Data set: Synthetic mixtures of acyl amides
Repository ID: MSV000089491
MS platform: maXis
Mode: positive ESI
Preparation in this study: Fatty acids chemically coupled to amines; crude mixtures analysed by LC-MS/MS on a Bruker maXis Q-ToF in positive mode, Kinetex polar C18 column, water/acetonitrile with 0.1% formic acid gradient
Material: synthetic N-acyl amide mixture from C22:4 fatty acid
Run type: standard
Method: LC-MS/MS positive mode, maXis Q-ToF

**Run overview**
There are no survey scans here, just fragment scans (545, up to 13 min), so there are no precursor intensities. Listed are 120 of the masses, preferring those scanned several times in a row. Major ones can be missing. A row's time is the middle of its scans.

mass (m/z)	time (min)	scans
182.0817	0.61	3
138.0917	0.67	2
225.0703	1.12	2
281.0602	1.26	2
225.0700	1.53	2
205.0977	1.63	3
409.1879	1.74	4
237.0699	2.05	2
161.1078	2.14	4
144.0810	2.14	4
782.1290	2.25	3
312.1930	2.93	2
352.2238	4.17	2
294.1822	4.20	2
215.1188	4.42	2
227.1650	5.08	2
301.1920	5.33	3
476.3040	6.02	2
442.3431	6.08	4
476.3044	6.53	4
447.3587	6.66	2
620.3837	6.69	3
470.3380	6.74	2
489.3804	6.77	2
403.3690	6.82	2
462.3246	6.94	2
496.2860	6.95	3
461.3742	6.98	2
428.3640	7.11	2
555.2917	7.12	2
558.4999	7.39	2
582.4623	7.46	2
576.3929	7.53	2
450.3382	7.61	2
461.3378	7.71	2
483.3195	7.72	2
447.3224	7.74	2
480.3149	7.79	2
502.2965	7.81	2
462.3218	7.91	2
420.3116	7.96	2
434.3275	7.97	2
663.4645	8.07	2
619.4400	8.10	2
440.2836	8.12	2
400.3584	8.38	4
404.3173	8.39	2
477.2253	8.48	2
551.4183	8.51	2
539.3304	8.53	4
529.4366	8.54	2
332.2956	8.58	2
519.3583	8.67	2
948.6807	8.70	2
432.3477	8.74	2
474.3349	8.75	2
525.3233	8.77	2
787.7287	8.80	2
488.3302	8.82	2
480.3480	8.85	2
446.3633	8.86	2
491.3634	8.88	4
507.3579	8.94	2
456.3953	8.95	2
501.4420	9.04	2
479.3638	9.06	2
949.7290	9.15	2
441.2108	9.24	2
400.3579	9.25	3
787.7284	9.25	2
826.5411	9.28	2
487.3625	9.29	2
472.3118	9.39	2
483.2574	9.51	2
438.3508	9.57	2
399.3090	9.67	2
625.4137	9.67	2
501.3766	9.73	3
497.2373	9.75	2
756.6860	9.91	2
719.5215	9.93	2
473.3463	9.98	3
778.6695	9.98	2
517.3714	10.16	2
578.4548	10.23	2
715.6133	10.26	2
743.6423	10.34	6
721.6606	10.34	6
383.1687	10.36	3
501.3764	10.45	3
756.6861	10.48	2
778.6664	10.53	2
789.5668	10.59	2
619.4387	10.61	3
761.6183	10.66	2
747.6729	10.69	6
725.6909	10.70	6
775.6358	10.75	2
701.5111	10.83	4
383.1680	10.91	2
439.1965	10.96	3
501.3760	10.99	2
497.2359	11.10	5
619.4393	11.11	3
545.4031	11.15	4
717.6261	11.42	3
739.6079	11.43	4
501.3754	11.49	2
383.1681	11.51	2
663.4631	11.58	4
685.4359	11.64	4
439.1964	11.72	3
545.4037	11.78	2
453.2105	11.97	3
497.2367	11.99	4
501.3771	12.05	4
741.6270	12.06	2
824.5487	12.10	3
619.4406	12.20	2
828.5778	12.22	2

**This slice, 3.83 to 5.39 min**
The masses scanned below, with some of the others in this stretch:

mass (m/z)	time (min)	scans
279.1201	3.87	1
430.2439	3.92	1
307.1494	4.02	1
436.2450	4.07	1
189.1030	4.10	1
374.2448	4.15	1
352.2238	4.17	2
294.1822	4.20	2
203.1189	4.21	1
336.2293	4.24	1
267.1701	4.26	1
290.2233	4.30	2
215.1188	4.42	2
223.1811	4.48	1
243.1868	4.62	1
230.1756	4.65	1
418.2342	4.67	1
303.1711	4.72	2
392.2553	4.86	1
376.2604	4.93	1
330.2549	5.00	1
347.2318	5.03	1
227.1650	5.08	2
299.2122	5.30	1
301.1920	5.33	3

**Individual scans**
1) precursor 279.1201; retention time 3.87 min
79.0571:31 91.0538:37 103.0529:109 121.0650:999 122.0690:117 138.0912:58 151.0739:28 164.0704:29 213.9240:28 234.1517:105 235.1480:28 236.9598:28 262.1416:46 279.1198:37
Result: Low-mass fragments fit 121.0650 C8H9O+. Tentative formulas, best first: C11H23N2O2S2+ 0.12. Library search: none.

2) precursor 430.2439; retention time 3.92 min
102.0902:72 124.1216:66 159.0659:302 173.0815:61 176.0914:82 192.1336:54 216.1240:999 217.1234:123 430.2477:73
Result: [M+H]+ of C21H35NO8, probably COC(=O)CCC(=O)OCCN1C(C)(C)CC(OC(=O)CCC(=O)OC)CC1(C)C. (p = 0.76).
Chance of each structure for C21H35NO8 [M+H]+: COC(=O)CCC(=O)OCCN1C(C)(C)CC(OC(=O)CCC(=O)OC)CC1(C)C 0.76 | none of these 0.24
Assigned peaks: 159.0659 = C7H11O4+ | 173.0815 = C8H13O4+ | 176.0914 = C7H14NO4+ | 216.1240 = C10H18NO4+ | 217.1234 = C14H17O2+ | 430.2477 = precursor

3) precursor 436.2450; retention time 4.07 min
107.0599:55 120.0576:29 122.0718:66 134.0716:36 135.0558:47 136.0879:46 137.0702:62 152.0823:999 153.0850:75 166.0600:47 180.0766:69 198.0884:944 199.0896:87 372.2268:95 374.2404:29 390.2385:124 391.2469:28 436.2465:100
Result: Ion formula probably C22H34N3O6+. (p = 0.77).
Assigned peaks: 107.0599 = C6H7N2+ | 122.0718 = C6H8N3+ | 135.0558 = C7H7N2O+ | 136.0879 = C7H10N3+ | 152.0823 = C7H10N3O+ | 180.0766 = C8H10N3O2+ | 198.0884 = C8H12N3O3+ | 390.2385 = C21H32N3O4+ (CH2O2 lost) | 436.2465 = precursor

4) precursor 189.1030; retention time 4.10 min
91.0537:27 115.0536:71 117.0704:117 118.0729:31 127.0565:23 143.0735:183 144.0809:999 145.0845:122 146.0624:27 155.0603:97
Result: [M+H]+ of C11H12N2O; best candidate, uncertain: N-[2-(1H-indol-3-yl)ethyl]formamide, O=CNCCc1c[nH]c2ccccc12. (p = 0.55). Class: Indoles and derivatives.
Chance of each structure for C11H12N2O [M+H]+: N-[2-(1H-indol-3-yl)ethyl]formamide, O=CNCCc1c[nH]c2ccccc12 0.55 | N-[1-(1H-indol-3-yl)ethyl]formamide, CC(NC=O)c1c[nH]c2ccccc12 0.06 | none of these 0.39
Assigned peaks: 115.0536 = C9H7+ (C2H6N2O lost) | 117.0704 = C9H9+ (C2H4N2O lost) | 143.0735 = C10H9N+• | 144.0809 = C10H10N+ (CH3NO lost) | 155.0603 = C10H7N2+

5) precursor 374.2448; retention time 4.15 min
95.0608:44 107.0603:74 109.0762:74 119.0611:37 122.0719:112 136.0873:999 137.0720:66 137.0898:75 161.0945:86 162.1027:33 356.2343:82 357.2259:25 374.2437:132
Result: Level 4: C21H31N3O3 | [M+H]+.
Assigned peaks: 95.0608 = C5H7N2+ | 107.0603 = C6H7N2+ | 109.0762 = C6H9N2+ | 122.0719 = C6H8N3+ | 136.0873 = C7H10N3+ | 137.0720 = C7H9N2O+ | 356.2343 = C21H30N3O2+ (H2O lost) | 374.2437 = precursor

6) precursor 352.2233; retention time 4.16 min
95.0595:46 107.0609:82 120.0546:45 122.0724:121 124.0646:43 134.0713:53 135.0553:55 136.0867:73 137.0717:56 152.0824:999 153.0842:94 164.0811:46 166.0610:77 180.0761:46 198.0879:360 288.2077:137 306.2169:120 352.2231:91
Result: Ion formula probably C18H30N3O4+. (p = 0.54). Class: Carboxylic acids and derivatives.
Assigned peaks: 107.0609 = C6H7N2+ | 122.0724 = C6H8N3+ | 134.0713 = C7H8N3+ | 135.0553 = C7H7N2O+ | 136.0867 = C7H10N3+ | 137.0717 = C7H9N2O+ | 152.0824 = C7H10N3O+ | 166.0610 = C7H8N3O2+ | 198.0879 = C8H12N3O3+ | 288.2077 = C17H26N3O+ (CH2O2 + H2O lost) | 306.2169 = C17H28N3O2+ (CH2O2 lost) | 352.2231 = precursor

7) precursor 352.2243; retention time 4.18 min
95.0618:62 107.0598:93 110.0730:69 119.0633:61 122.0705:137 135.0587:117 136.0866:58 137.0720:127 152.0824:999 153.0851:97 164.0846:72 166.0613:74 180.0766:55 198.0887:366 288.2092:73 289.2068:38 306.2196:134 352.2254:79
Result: Ion formula probably C18H30N3O4+. (p = 0.54). Class: Carboxylic acids and derivatives.
Assigned peaks: 107.0598 = C6H7N2+ | 136.0866 = C7H10N3+ | 137.0720 = C7H9N2O+ | 152.0824 = C7H10N3O+ | 166.0613 = C7H8N3O2+ | 180.0766 = C8H10N3O2+ | 198.0887 = C8H12N3O3+ | 306.2196 = C17H28N3O2+ (CH2O2 lost) | 352.2254 = precursor

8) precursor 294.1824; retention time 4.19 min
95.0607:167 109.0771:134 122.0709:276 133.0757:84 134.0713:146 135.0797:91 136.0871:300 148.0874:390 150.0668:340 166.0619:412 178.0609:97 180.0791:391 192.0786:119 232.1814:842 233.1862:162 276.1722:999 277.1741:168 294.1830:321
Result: Ion formula probably C15H24N3O3+. (p = 0.80).
Assigned peaks: 95.0607 = C5H7N2+ | 109.0771 = C6H9N2+ | 122.0709 = C6H8N3+ | 133.0757 = C8H9N2+ | 134.0713 = C7H8N3+ | 136.0871 = C7H10N3+ | 148.0874 = C8H10N3+ | 150.0668 = C7H8N3O+ | 166.0619 = C7H8N3O2+ | 178.0609 = C8H8N3O2+ | 180.0791 = C10H12O3+• | 192.0786 = C11H12O3+• | 232.1814 = C14H22N3+ (CH2O3 lost) | 276.1722 = C15H22N3O2+ (H2O lost) | 294.1830 = precursor

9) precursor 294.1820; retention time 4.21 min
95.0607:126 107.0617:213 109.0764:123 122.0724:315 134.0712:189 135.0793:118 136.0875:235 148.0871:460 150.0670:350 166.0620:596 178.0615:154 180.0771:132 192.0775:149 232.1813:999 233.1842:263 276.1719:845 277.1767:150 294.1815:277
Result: Ion formula probably C15H24N3O3+. (p = 0.80).
Assigned peaks: 95.0607 = C5H7N2+ | 109.0764 = C6H9N2+ | 122.0724 = C6H8N3+ | 134.0712 = C7H8N3+ | 135.0793 = C7H9N3+• | 136.0875 = C7H10N3+ | 148.0871 = C8H10N3+ | 150.0670 = C7H8N3O+ | 166.0620 = C7H8N3O2+ | 178.0615 = C8H8N3O2+ | 180.0771 = C8H10N3O2+ | 192.0775 = C9H10N3O2+ | 232.1813 = C14H22N3+ (CH2O3 lost) | 276.1719 = C15H22N3O2+ (H2O lost) | 294.1815 = precursor

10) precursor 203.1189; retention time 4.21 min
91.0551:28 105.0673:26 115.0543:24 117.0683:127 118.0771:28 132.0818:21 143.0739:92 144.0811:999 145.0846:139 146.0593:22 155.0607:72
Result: N-Acetyltryptamine, C12H14N2O, [M+H]+, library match (level 2). SMILES CC(=O)NCCc1c[nH]c2ccccc12. Compound class: Organoheterocyclic compounds > Indoles and derivatives.
Assigned peaks: 91.0551 = C7H7+ | 115.0543 = C9H7+ (C3H8N2O lost) | 132.0818 = C9H10N+ (C3H5NO lost) | 144.0811 = C10H10N+ (C2H5NO lost) | 155.0607 = C10H7N2+

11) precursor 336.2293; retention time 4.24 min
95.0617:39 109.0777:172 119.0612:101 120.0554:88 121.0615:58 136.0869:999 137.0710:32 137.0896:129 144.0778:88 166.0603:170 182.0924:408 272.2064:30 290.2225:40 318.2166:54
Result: Ion C18H30N3O3+, likely [M+H]+ of C18H29N3O3; structure open. (p = 0.77).
Assigned peaks: 119.0612 = C7H7N2+ | 120.0554 = C6H6N3+ | 121.0615 = C3H9N2O3+ | 136.0869 = C7H10N3+ | 144.0778 = C5H10N3O2+ | 182.0924 = C8H12N3O2+ | 290.2225 = C17H28N3O+ (CH2O2 lost)

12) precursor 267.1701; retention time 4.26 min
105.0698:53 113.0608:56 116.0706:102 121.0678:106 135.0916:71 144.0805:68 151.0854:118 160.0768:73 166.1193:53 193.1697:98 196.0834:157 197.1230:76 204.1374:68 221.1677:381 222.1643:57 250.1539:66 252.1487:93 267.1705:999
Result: Precursor loses C2H2O3 to 193.1697. Low-mass fragments fit 135.0916 C8H11N2+, 116.0706 C5H10NO2+, 105.0698 C8H9+. Formula: undetermined. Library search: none.

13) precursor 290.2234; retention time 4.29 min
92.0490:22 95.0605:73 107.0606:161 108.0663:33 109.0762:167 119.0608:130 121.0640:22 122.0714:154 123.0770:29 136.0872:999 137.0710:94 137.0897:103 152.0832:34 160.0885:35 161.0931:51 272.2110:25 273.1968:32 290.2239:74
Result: Ion formula probably C17H28N3O+. (p = 0.87).
Assigned peaks: 95.0605 = C5H7N2+ | 107.0606 = C6H7N2+ | 109.0762 = C6H9N2+ | 119.0608 = C7H7N2+ | 122.0714 = C6H8N3+ | 136.0872 = C7H10N3+ | 137.0710 = C7H9N2O+ | 290.2239 = precursor

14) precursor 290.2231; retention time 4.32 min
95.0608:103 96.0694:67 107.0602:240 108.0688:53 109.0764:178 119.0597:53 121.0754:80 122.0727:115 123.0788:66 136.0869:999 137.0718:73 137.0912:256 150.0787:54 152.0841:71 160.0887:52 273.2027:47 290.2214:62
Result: Ion formula probably C17H28N3O+. (p = 0.87).
Assigned peaks: 95.0608 = C5H7N2+ | 107.0602 = C6H7N2+ | 109.0764 = C6H9N2+ | 119.0597 = C7H7N2+ | 121.0754 = C7H9N2+ | 122.0727 = C8H10O+• | 136.0869 = C7H10N3+ | 137.0718 = C7H9N2O+ | 290.2214 = precursor

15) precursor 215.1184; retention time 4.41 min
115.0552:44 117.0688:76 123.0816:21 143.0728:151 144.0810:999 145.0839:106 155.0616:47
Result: Ion C13H15N2O+, likely [M+H]+ of C13H14N2O; structure open. (p = 0.98). Class: Indoles and derivatives.
Chance of each structure for C13H14N2O [M+H]+: C3 1 N-Acyl Tryptamine, C=CC(=O)NCCc1c[nH]c2ccccc12 0.13 | none of these 0.87
Assigned peaks: 115.0552 = C9H7+ | 143.0728 = C10H9N+• | 144.0810 = C10H10N+ (C3H5NO lost) | 155.0616 = C10H7N2+ (C3H8O lost)

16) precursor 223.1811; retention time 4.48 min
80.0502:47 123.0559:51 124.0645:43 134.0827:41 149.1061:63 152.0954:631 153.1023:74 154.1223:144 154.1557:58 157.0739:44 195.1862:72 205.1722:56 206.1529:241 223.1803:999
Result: Ion formula probably C13H23N2O+. (p = 0.86).
Assigned peaks: 80.0502 = C5H6N+ | 123.0559 = C6H7N2O+ | 152.0954 = C8H12N2O+• | 153.1023 = C8H13N2O+ (C5H10 lost) | 154.1223 = C9H16NO+ (C4H7N lost) | 195.1862 = C12H23N2+ (CO lost) | 223.1803 = precursor

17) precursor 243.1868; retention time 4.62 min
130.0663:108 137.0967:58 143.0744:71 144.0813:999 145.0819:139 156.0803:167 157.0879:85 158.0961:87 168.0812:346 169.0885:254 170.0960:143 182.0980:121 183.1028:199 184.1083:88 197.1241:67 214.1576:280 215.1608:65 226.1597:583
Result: Precursor loses NH3 to 226.1597. Tentative formulas, best first: C16H23N2+ 0.87. Top candidate: [M+H]+ of C16H22N2. Under C16H23N2+: fragments: 226.1597 C16H20N+, 170.0960 C12H12N+, 158.0961 C11H12N+, 156.0803 C11H10N+, 144.0813 C10H10N+, 130.0663 C9H8N+. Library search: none.

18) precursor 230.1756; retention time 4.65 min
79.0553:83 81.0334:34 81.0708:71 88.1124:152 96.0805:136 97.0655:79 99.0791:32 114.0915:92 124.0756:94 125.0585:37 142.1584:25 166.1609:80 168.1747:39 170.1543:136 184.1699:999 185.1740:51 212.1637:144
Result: Ion C12H24NO3+, likely [M+H]+ of C12H23NO3; structure open. (p = 0.81). Class: Fatty Acyls.
Chance of each structure for C12H23NO3 [M+H]+: CCCCCNC(=O)CCCCCC(=O)O (in silico) 0.08 | CC(C)CCNC(=O)CCCCCC(=O)O (in silico) 0.05 | 6-[formyl(pentyl)amino]hexanoic acid, CCCCCN(C=O)CCCCCC(=O)O 0.03 | none of these 0.84
Assigned peaks: 79.0553 = C6H7+ | 81.0708 = C6H9+ | 88.1124 = C5H14N+ | 96.0805 = C6H10N+ | 97.0655 = C6H9O+ | 114.0915 = C6H12NO+ | 124.0756 = C7H10NO+ | 170.1543 = C10H20NO+ (C2H4O2 lost) | 184.1699 = C11H22NO+ (CH2O2 lost)

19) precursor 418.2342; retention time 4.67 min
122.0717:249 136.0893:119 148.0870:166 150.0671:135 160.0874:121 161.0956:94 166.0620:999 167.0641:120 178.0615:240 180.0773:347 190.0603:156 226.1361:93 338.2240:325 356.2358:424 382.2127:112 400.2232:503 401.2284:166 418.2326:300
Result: Ion C22H32N3O5+, likely [M+H]+ of C22H31N3O5; structure open. (p = 0.77).
Assigned peaks: 122.0717 = C6H8N3+ | 136.0893 = C9H12O+• | 148.0870 = C8H10N3+ | 150.0671 = C7H8N3O+ | 160.0874 = C9H10N3+ | 161.0956 = C11H13O+ | 166.0620 = C7H8N3O2+ | 178.0615 = C8H8N3O2+ | 180.0773 = C8H10N3O2+ | 338.2240 = C21H28N3O+ (CH4O4 lost) | 382.2127 = C22H28N3O3+ (2 H2O lost) | 400.2232 = C22H30N3O4+ (H2O lost) | 418.2326 = precursor

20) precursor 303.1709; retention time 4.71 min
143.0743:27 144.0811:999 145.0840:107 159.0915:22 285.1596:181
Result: Ion C17H23N2O3+, likely [M+H]+ of C17H22N2O3; structure open. (p = 0.85). Class: Indoles and derivatives.
Chance of each structure for C17H22N2O3 [M+H]+: O=C(O)CCCCCC(=O)NCCc1c[nH]c2ccccc12 (in silico) 0.19 | none of these 0.81
Assigned peaks: 144.0811 = C10H10N+ | 285.1596 = C17H21N2O2+ (H2O lost)

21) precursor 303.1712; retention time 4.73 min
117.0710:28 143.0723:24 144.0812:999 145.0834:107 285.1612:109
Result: Ion C17H23N2O3+, likely [M+H]+ of C17H22N2O3; structure open. (p = 0.85). Class: Indoles and derivatives.
Chance of each structure for C17H22N2O3 [M+H]+: O=C(O)CCCCCC(=O)NCCc1c[nH]c2ccccc12 (in silico) 0.19 | none of these 0.81
Assigned peaks: 144.0812 = C10H10N+ | 285.1612 = C17H21N2O2+ (H2O lost)

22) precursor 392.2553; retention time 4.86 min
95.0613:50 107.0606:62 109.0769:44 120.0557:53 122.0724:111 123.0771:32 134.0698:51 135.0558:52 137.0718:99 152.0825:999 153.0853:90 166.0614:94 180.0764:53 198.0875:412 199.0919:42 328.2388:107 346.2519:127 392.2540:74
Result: Ion C21H34N3O4+, likely [M+H]+ of C21H33N3O4; structure open. (p = 0.88). Class: Carboxylic acids and derivatives.
Assigned peaks: 95.0613 = C5H7N2+ | 107.0606 = C6H7N2+ | 109.0769 = C6H9N2+ | 120.0557 = C6H6N3+ | 122.0724 = C6H8N3+ | 135.0558 = C7H7N2O+ | 137.0718 = C7H9N2O+ | 152.0825 = C7H10N3O+ | 166.0614 = C7H8N3O2+ | 180.0764 = C8H10N3O2+ | 198.0875 = C8H12N3O3+ | 328.2388 = C20H30N3O+ (CH2O2 + H2O lost) | 392.2540 = precursor

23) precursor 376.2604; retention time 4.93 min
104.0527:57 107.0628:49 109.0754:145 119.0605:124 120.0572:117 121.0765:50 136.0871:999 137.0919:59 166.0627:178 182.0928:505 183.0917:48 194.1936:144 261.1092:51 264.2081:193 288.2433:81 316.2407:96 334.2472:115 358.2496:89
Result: Ion C21H34N3O3+, likely [M+H]+ of C21H33N3O3; structure open. (p = 0.87). Class: Carboxylic acids and derivatives.
Assigned peaks: 109.0754 = C6H9N2+ | 119.0605 = C7H7N2+ | 120.0572 = C8H8O+• | 121.0765 = C7H9N2+ | 136.0871 = C7H10N3+ | 166.0627 = C9H10O3+• | 182.0928 = C8H12N3O2+ | 183.0917 = C12H11N2+ | 264.2081 = C15H26N3O+ | 288.2433 = C18H30N3+ (C3H4O3 lost) | 358.2496 = C21H32N3O2+ (H2O lost)

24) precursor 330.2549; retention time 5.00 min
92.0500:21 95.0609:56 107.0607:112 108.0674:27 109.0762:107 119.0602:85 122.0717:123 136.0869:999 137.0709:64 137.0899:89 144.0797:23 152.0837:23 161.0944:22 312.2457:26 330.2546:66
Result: Ion formula probably C20H32N3O+. This ion alone may not settle the call. (p = 0.53).
Assigned peaks: 95.0609 = C5H7N2+ | 107.0607 = C6H7N2+ | 109.0762 = C6H9N2+ | 119.0602 = C7H7N2+ | 122.0717 = C6H8N3+ | 136.0869 = C7H10N3+ | 137.0709 = C7H9N2O+ | 330.2546 = precursor

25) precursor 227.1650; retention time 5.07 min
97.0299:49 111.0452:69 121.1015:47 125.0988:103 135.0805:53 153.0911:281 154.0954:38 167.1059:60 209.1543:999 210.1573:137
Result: Precursor loses H2O to 209.1543. Tentative formulas, best first: C13H23O3+ 0.91. Under C13H23O3+: fragment formulas: 209.1543 C13H21O2+, 153.0911 C9H13O2+, 121.1015 C9H13+, 111.0452 C6H7O2+. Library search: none.

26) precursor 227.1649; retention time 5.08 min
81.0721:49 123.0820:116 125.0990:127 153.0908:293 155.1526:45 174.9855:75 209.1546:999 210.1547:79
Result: Ion formula probably C13H23O3+. The call may need more than this one scan. (p = 0.74).
Assigned peaks: 153.0908 = C9H13O2+ (C4H10O lost) | 209.1546 = C13H21O2+ (H2O lost)

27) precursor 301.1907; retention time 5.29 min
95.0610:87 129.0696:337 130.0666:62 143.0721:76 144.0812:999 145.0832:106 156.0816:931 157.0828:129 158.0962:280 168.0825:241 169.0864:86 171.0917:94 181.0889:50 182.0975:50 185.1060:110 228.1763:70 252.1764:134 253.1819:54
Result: Ion formula probably C18H25N2O2+. (p = 0.52).
Chance of each structure for C18H24N2O2 [M+H]+: CCCCCCC1NC(C(=O)O)Cc2c1[nH]c1ccccc21 0.10 | none of these 0.90
Assigned peaks: 95.0610 = C5H7N2+ | 129.0696 = C10H9+ | 144.0812 = C10H10N+ | 156.0816 = C11H10N+ | 158.0962 = C11H12N+ | 171.0917 = C11H11N2+ | 182.0975 = C13H12N+ | 228.1763 = C16H22N+ (C2H3NO2 lost)

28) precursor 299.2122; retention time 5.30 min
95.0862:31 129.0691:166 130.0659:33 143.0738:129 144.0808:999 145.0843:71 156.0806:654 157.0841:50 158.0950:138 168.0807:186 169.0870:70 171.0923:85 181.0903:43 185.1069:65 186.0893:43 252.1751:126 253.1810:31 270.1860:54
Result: Ion C19H27N2O+, likely [M+H]+ of C19H26N2O; structure open. (p = 0.86).
Assigned peaks: 143.0738 = C10H9N+• | 144.0808 = C10H10N+ | 156.0806 = C11H10N+ | 168.0807 = C12H10N+ | 171.0923 = C11H11N2+ | 185.1069 = C12H13N2+ | 252.1751 = C18H22N+ (CH5NO lost) | 270.1860 = C18H24NO+ (CH3N lost)

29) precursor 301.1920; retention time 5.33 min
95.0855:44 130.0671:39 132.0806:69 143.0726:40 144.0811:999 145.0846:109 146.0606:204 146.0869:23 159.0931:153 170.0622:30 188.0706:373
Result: Ion C18H25N2O2+, likely [M+H]+ of C18H24N2O2; structure open. (p = 0.76).
Assigned peaks: 95.0855 = C7H11+ | 132.0806 = C9H10N+ | 144.0811 = C10H10N+ | 146.0606 = C9H8NO+ | 188.0706 = C11H10NO2+

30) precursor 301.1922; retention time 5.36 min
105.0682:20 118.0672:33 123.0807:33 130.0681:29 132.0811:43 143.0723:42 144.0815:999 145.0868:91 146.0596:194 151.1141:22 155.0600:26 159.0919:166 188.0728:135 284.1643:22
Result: Ion C18H25N2O2+, likely [M+H]+ of C18H24N2O2; structure open. (p = 0.77).
Assigned peaks: 132.0811 = C9H10N+ | 144.0815 = C10H10N+ | 146.0596 = C9H8NO+ | 159.0919 = C10H11N2+

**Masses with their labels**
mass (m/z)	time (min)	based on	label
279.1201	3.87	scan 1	no label
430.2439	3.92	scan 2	likely COC(=O)CCC(=O)OCCN1C(C)(C)CC(OC(=O)CCC(=O)OC)CC1(C)C, C21H35NO8 [M+H]+, usually a lab contaminant
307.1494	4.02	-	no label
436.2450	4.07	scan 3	tentatively C22H34N3O6+
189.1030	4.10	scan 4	tentatively N-[2-(1H-indol-3-yl)ethyl]formamide, C11H12N2O [M+H]+
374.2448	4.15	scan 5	probably C21H31N3O3 [M+H]+
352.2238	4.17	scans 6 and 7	tentatively C18H30N3O4+
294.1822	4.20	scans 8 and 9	tentatively C15H24N3O3+
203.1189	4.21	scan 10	putatively N-Acetyltryptamine, C12H14N2O [M+H]+
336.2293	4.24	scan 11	probably C18H29N3O3 [M+H]+
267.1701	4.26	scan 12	no label
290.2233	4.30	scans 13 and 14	tentatively C17H28N3O+
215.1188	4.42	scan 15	probably C13H14N2O [M+H]+
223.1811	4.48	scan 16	tentatively C13H23N2O+
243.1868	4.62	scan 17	no label
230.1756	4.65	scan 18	probably C12H23NO3 [M+H]+
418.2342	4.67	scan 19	probably C22H31N3O5 [M+H]+
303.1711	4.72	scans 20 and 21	probably C17H22N2O3 [M+H]+
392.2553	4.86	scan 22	probably C21H33N3O4 [M+H]+
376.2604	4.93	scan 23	probably C21H33N3O3 [M+H]+
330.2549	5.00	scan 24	tentatively C20H32N3O+
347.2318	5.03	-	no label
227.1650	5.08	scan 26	tentatively C13H23O3+
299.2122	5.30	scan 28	probably C19H26N2O [M+H]+
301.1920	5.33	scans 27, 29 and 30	probably C18H24N2O2 [M+H]+